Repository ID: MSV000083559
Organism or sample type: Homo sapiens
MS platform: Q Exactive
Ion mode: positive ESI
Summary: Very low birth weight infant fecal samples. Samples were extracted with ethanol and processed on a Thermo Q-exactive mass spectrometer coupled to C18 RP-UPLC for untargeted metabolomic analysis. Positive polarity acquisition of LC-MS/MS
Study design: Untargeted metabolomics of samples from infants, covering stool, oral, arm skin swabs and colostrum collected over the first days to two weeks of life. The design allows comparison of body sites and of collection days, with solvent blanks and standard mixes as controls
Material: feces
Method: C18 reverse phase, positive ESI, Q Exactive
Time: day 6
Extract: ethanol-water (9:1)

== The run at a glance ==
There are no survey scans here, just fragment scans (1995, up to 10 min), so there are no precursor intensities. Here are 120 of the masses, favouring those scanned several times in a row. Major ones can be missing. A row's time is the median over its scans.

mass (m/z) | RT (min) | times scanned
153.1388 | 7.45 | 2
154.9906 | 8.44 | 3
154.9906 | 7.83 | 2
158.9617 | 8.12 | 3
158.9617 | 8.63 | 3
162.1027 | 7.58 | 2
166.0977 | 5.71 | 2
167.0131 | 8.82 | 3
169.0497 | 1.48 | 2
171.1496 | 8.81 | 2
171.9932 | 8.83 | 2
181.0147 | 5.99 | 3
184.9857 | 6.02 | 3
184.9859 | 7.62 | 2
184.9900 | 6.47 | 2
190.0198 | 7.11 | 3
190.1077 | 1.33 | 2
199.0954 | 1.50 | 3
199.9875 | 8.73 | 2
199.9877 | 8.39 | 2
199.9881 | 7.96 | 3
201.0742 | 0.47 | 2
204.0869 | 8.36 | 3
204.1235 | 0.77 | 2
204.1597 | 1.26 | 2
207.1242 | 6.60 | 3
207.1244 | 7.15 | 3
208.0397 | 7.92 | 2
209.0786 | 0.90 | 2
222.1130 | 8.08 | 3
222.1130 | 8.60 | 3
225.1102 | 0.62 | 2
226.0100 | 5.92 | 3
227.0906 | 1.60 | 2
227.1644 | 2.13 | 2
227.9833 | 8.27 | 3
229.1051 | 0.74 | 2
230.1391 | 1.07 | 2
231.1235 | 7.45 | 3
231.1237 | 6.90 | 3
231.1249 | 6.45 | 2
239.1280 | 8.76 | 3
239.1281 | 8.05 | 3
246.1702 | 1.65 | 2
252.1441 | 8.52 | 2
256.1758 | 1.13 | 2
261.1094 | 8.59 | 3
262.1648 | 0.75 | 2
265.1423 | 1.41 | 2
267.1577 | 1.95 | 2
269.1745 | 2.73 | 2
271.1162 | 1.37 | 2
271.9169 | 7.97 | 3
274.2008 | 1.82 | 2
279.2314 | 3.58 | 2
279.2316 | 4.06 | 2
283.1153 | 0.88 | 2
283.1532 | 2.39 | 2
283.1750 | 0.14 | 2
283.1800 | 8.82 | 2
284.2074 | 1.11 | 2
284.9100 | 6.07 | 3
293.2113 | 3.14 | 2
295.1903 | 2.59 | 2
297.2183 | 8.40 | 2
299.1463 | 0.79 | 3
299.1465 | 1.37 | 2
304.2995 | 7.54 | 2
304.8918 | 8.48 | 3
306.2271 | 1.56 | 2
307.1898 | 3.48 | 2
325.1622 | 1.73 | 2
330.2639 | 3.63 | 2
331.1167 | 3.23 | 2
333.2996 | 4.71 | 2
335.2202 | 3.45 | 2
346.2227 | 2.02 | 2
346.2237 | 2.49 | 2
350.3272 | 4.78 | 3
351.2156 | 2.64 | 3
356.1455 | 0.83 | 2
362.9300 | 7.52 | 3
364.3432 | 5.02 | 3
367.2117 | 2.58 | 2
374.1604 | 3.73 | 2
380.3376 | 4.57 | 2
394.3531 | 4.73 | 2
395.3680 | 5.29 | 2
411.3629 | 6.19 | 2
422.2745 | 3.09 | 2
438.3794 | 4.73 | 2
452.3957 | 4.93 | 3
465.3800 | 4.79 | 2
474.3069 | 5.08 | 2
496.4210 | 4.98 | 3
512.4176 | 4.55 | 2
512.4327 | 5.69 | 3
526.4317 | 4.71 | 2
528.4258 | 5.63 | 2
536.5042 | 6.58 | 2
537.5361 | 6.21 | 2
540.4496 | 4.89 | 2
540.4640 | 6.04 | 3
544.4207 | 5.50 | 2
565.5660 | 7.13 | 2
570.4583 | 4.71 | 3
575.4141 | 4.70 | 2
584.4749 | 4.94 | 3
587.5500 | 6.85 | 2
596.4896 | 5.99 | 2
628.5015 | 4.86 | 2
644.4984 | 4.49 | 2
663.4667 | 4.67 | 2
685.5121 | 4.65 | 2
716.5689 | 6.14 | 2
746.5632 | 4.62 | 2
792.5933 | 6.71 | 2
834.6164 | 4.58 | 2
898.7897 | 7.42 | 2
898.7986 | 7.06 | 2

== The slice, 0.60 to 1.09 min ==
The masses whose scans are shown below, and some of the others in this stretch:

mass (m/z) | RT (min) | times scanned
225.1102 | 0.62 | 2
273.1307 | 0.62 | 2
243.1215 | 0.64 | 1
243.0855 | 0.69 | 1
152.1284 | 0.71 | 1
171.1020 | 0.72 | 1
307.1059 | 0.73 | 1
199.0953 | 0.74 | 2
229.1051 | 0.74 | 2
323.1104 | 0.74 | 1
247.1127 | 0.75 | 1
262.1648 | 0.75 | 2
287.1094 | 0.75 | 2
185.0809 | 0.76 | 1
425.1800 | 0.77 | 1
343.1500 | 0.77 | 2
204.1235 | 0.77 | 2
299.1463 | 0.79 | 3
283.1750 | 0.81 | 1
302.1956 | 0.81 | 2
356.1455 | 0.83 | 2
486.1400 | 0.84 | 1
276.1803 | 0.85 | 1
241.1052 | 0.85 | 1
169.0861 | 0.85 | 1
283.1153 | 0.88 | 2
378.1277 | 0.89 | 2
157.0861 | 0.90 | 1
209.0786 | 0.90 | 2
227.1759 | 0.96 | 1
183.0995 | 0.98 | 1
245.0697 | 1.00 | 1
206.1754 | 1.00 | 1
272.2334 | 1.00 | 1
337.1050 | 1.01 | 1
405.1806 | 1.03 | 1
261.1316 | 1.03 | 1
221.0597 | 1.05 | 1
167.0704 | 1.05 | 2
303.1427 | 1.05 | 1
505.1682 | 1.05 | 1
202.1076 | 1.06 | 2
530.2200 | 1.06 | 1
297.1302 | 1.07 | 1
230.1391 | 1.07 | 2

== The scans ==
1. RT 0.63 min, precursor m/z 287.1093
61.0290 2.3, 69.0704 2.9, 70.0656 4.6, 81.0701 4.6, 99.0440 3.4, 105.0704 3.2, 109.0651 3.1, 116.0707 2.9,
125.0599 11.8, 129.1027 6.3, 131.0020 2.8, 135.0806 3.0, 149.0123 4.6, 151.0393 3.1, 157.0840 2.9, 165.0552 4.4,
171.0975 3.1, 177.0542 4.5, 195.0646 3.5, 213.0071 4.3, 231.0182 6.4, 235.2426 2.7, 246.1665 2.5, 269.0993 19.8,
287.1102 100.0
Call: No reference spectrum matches. No confident formula. Losses from the precursor: H2O to 269.0993. Small ions: 135.0806 C9H11O+, 125.0599 C7H9O2+, 109.0651 C7H9O+, 105.0704 C8H9+, 81.0701 C6H9+, 70.0656 C4H8N+, 69.0704 C5H9+, 61.0290 C2H5O2+.

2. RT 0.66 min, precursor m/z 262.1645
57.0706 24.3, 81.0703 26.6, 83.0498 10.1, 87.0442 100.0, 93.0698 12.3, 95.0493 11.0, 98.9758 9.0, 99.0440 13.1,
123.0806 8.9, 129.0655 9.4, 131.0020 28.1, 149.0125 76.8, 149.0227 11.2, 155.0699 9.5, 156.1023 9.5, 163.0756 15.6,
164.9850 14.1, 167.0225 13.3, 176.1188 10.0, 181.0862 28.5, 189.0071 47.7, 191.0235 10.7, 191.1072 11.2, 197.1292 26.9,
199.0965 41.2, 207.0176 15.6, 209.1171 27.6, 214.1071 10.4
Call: C12H24NO5+; most likely C12H20O5 as [M+NH4]+. No structure assigned. (p = 0.90).
Annotated peaks:
57.0706: C4H9+
81.0703: C6H9+
83.0498: C5H7O+
87.0442: C4H7O2+
93.0698: C7H9+
95.0493: C6H7O+
99.0440: C5H7O2+
123.0806: C8H11O+
156.1023: C8H14NO2+
163.0756: C10H11O2+
181.0862: C10H13O3+
191.1072: C12H15O2+
199.0965: C10H15O4+
209.1171: C12H17O3+ (2 H2O + NH3 lost)
214.1071: C10H16NO4+

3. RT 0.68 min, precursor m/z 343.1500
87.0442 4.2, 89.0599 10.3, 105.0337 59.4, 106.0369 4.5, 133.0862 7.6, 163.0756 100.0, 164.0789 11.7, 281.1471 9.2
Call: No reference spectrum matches. Ranked ion formulas (unconfirmed): C15H23N2O7+ 0.76. The first would be C15H22N2O7 as [M+H]+. Under C15H23N2O7+: assigned product ions: 163.0756 C10H11O2+, 133.0862 C6H13O3+, 105.0337 C7H5O+, 89.0599 C4H9O2+, 87.0442 C4H7O2+.

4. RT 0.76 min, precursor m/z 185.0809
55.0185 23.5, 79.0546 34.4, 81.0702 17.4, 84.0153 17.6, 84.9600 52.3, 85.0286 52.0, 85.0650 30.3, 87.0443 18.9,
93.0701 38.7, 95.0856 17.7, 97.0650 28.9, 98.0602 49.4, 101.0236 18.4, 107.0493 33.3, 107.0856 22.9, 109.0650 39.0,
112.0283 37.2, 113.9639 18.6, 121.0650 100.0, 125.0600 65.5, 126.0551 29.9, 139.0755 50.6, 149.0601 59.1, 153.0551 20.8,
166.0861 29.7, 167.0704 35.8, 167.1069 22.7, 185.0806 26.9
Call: Ion formula C9H13O4+; adduct and structure open. (p = 1.00).
Annotated peaks:
55.0185: C3H3O+
79.0546: C6H7+
81.0702: C6H9+
85.0286: C4H5O2+
85.0650: C5H9O+
87.0443: C4H7O2+ (C5H6O2 lost)
93.0701: C7H9+ (C2H4O4 lost)
95.0856: C7H11+ (C2H2O4 lost)
97.0650: C6H9O+ (C3H4O3 lost)
101.0236: C4H5O3+ (C5H8O lost)
107.0493: C7H7O+ (C2H6O3 lost)
107.0856: C8H11+ (CH2O4 lost)
109.0650: C7H9O+ (C2H4O3 lost)
121.0650: C8H9O+ (CH2O2 + H2O lost)
125.0600: C7H9O2+ (C2H4O2 lost)
139.0755: C8H11O2+ (CH2O2 lost)
149.0601: C9H9O2+ (2 H2O lost)
153.0551: C8H9O3+ (CH4O lost)
167.0704: C9H11O3+ (H2O lost)
185.0806: C9H13O4+ (precursor)

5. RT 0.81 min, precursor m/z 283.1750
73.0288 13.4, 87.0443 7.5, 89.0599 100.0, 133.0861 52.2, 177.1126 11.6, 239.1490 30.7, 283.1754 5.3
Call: Tentative: Hexaethylene glycol (C12H26O7, [M+H]+), OCCOCCOCCOCCOCCOCCO, or a close isomer.
Annotated peaks:
87.0443: C4H7O2+
89.0599: C4H9O2+
133.0861: C6H13O3+
177.1126: C8H17O4+
239.1490: C10H23O6+ (C2H4O lost)
283.1754: C12H27O7+ (precursor)

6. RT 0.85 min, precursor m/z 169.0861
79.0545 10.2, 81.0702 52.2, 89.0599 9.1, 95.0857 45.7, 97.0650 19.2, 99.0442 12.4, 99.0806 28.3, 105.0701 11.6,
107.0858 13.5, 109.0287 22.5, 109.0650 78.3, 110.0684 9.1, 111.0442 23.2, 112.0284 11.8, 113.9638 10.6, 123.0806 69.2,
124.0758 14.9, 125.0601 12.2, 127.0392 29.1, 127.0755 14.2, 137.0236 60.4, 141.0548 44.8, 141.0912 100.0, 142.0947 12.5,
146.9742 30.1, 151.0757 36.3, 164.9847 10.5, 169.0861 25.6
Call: Ion formula C9H13O3+; adduct and structure open. (p = 1.00).
Annotated peaks:
79.0545: C6H7+ (C3H6O3 lost)
81.0702: C6H9+ (C3H4O3 lost)
89.0599: C4H9O2+ (C5H4O lost)
95.0857: C7H11+ (C2H2O3 lost)
97.0650: C6H9O+ (C3H4O2 lost)
99.0442: C5H7O2+ (C4H6O lost)
99.0806: C6H11O+ (C3H2O2 lost)
105.0701: C8H9+ (CH2O2 + H2O lost)
107.0858: C8H11+ (CH2O3 lost)
109.0287: C6H5O2+ (C3H8O lost)
109.0650: C7H9O+ (C2H4O2 lost)
111.0442: C6H7O2+ (C3H6O lost)
123.0806: C8H11O+ (CH2O2 lost)
125.0601: C7H9O2+ (C2H4O lost)
127.0392: C6H7O3+ (C3H6 lost)
127.0755: C7H11O2+ (C2H2O lost)
141.0548: C7H9O3+ (C2H4 lost)
141.0912: C8H13O2+ (CO lost)
151.0757: C9H11O2+ (H2O lost)
169.0861: C9H13O3+ (precursor)

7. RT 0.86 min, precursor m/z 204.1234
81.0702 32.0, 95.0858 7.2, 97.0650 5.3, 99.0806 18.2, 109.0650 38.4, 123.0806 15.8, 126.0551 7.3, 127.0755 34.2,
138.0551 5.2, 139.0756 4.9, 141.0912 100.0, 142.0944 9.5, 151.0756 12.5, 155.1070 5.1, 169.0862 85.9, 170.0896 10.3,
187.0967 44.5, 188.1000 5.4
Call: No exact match. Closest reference: gamma-Octanolactone, CCCCC1CCC(=O)O1 ([M+NH4]+ 160.1332), shifted by +43.9898 (+CO2). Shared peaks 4, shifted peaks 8. Formula C9H14O4, [M+NH4]+. Treat the relationship as a lead only.
Annotated peaks:
81.0702: C6H9+
127.0755: C7H11O2+ (C2H7NO2 lost)
141.0912: C8H13O2+ (CH5NO2 lost)
151.0756: C9H11O2+ (2 H2O + NH3 lost)
169.0862: C9H13O3+ (H2O + NH3 lost)
187.0967: C9H15O4+ (NH3 lost)

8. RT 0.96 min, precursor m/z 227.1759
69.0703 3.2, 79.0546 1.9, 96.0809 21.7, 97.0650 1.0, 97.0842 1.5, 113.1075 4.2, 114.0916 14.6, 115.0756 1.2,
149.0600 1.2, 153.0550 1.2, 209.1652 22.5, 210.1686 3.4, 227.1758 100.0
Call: Ion formula C12H23N2O2+; adduct and structure open. (p = 0.99).
Annotated peaks:
69.0703: C5H9+
79.0546: C6H7+
96.0809: C6H10N+
97.0650: C6H9O+
113.1075: C6H13N2+
114.0916: C6H12NO+
115.0756: C6H11O2+
209.1652: C12H21N2O+ (H2O lost)
227.1758: C12H23N2O2+ (precursor)

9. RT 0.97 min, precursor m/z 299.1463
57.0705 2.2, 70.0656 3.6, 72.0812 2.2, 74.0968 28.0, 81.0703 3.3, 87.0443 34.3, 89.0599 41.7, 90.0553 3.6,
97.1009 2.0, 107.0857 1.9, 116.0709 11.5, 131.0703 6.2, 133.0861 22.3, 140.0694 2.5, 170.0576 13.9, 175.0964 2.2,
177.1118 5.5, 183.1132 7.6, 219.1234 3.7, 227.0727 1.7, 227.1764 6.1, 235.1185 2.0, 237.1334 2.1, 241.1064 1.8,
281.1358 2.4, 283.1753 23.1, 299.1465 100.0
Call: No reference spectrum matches. No confident formula. Small ions: 133.0861 C6H13O3+, 116.0709 C5H10NO2+, 90.0553 C3H8NO2+, 89.0599 C4H9O2+, 87.0443 C4H7O2+, 81.0703 C6H9+, 74.0968 C4H12N+, 72.0812 C4H10N+, 70.0656 C4H8N+, 57.0705 C4H9+.

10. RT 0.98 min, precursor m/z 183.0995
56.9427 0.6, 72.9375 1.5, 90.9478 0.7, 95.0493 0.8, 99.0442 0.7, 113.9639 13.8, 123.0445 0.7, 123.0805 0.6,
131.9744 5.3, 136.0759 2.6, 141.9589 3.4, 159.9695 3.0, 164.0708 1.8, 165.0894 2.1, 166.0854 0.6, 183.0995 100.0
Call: Ion formula C6H11N6O+; adduct and structure open. A better scan would help confirm this.

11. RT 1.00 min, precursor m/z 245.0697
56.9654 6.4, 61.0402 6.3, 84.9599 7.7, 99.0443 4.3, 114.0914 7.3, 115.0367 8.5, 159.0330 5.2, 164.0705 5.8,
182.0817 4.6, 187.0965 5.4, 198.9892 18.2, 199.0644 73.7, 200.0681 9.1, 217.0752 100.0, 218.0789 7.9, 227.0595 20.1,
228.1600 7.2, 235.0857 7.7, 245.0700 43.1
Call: Reads as metal adduct ion. (p = 0.66)

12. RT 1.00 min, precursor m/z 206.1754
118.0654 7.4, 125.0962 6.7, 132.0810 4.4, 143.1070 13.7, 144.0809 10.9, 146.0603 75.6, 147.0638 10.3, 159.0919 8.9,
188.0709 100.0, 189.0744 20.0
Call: Best ion formula, uncertain: C10H24NO3+. A better scan would help confirm this. Much of the strong signal is not assigned to this ion.

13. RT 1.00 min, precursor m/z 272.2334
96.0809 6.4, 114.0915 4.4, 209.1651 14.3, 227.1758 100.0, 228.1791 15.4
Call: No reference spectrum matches. Ranked ion formulas (unconfirmed): C14H30N3O2+ 0.70. The first would be C14H29N3O2 as [M+H]+. Under C14H30N3O2+: peaks explained: 227.1758 C12H23N2O2+, 209.1651 C12H21N2O+, 114.0915 C6H12NO+, 96.0809 C6H10N+. Losses from the precursor: C2H7N to 227.1758.

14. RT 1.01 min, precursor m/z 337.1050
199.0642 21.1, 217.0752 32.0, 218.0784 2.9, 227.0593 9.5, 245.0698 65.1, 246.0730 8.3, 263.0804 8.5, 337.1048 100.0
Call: Best ion formula, uncertain: C18H18NaO5+. A better scan would help confirm this. Much of the strong signal is not assigned to this ion.

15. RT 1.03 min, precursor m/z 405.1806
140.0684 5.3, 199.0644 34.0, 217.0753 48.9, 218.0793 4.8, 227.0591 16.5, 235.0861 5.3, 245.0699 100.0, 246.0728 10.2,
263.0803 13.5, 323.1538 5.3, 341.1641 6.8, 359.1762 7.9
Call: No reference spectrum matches. Ranked ion formulas (unconfirmed): C16H29N4O6S+ 0.35.

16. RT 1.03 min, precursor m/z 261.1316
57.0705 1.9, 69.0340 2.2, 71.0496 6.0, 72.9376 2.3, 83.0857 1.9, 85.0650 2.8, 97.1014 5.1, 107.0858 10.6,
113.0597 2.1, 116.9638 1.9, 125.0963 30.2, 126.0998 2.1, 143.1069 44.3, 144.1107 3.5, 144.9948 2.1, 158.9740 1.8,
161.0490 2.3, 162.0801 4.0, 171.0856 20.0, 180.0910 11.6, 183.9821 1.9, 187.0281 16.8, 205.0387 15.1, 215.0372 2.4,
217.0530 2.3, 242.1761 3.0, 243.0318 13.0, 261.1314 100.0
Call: Likely pentaethylene glycol, OCCOCCOCCOCCOCCO (C10H22O6, [M+Na]+). This ion alone may not settle the call. (p = 0.85).
Annotated peaks:
57.0705: C4H9+
69.0340: C4H5O+
71.0496: C4H7O+
83.0857: C6H11+
85.0650: C5H9O+
97.1014: C7H13+
107.0858: C8H11+
113.0597: C6H9O2+
125.0963: C8H13O+
143.1069: C8H15O2+
261.1314: C10H22NaO6+ (precursor)

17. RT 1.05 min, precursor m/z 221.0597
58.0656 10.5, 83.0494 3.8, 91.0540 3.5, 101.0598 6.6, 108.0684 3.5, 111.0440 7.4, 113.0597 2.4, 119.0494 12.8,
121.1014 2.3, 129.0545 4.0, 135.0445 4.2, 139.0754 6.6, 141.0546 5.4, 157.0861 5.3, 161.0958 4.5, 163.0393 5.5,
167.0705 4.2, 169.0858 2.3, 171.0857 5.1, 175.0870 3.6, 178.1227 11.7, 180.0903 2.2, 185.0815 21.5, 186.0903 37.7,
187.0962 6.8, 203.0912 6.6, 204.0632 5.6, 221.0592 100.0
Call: Ion formula C10H10ClN4+; adduct and structure open. A better scan would help confirm this.

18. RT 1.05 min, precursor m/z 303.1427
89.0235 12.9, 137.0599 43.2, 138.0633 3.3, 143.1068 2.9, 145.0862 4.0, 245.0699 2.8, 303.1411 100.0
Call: Best ion formula, uncertain: C12H24NaO7+. (p = 0.57).
Annotated peaks:
89.0235: C3H5O3+
137.0599: C8H9O2+
143.1068: C8H15O2+
145.0862: C7H13O3+
303.1411: C12H24NaO7+ (precursor)

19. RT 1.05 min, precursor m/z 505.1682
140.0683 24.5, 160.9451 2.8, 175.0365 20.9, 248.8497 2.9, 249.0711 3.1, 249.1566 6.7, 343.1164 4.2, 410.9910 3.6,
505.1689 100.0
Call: Best ion formula, uncertain: C23H30NaO11+. A better scan would help confirm this.

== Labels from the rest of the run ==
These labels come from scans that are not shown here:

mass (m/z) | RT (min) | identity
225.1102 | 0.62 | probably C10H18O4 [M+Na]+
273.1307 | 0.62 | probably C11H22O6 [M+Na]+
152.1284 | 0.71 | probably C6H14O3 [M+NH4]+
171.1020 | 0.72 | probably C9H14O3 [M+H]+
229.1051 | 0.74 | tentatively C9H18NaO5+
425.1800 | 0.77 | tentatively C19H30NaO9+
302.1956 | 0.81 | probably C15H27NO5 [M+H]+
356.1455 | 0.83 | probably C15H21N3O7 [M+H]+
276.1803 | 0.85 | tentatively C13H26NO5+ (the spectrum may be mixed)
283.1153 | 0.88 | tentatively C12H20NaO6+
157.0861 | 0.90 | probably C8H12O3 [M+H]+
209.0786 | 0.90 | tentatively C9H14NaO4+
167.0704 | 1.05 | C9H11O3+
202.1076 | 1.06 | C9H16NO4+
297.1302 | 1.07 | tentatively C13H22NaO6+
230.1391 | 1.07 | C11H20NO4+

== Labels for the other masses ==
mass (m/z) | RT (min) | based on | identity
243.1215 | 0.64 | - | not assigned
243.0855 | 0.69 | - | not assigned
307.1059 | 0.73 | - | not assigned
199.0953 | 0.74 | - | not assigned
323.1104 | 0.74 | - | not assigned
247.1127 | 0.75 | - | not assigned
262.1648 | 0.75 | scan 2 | probably C12H20O5 [M+NH4]+
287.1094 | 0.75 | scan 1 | not assigned
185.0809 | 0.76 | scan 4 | C9H13O4+
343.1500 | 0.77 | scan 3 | not assigned
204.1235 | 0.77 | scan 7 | probably C9H14O4 [M+NH4]+
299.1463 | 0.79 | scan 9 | not assigned
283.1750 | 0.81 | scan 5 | tentatively Hexaethylene glycol or an isomer, C12H26O7 [M+H]+, usually a lab contaminant
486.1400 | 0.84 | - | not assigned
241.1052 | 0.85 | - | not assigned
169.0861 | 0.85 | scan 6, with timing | probably [M+H-H2O]+ of the molecule that gives 204.1235 (C9H14O4)
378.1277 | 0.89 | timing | probably [M+Na]+ of the molecule that gives 356.1455 (C15H21N3O7)
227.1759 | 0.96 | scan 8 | C12H23N2O2+
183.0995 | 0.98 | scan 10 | probably C6H11N6O+
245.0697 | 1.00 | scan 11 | probably a metal adduct ion
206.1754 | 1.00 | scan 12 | tentatively C10H24NO3+ (the spectrum may be mixed)
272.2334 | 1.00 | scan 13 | not assigned
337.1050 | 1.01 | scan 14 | tentatively C18H18NaO5+ (the spectrum may be mixed)
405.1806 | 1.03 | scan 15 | not assigned
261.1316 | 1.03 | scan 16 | likely pentaethylene glycol, C10H22O6 [M+Na]+, usually a lab contaminant
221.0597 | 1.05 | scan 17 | probably C10H10ClN4+
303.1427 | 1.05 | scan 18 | tentatively C12H24NaO7+
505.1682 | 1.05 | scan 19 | tentatively C23H30NaO11+
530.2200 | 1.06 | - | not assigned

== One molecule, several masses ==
- At 0.77 min, 2 masses probably come from one molecule, C9H14O4: 204.1235 [M+NH4]+ and 169.0861 [M+H-H2O]+.
- At 0.83 min, 2 masses probably come from one molecule, C15H21N3O7: 356.1455 [M+H]+ and 378.1277 [M+Na]+.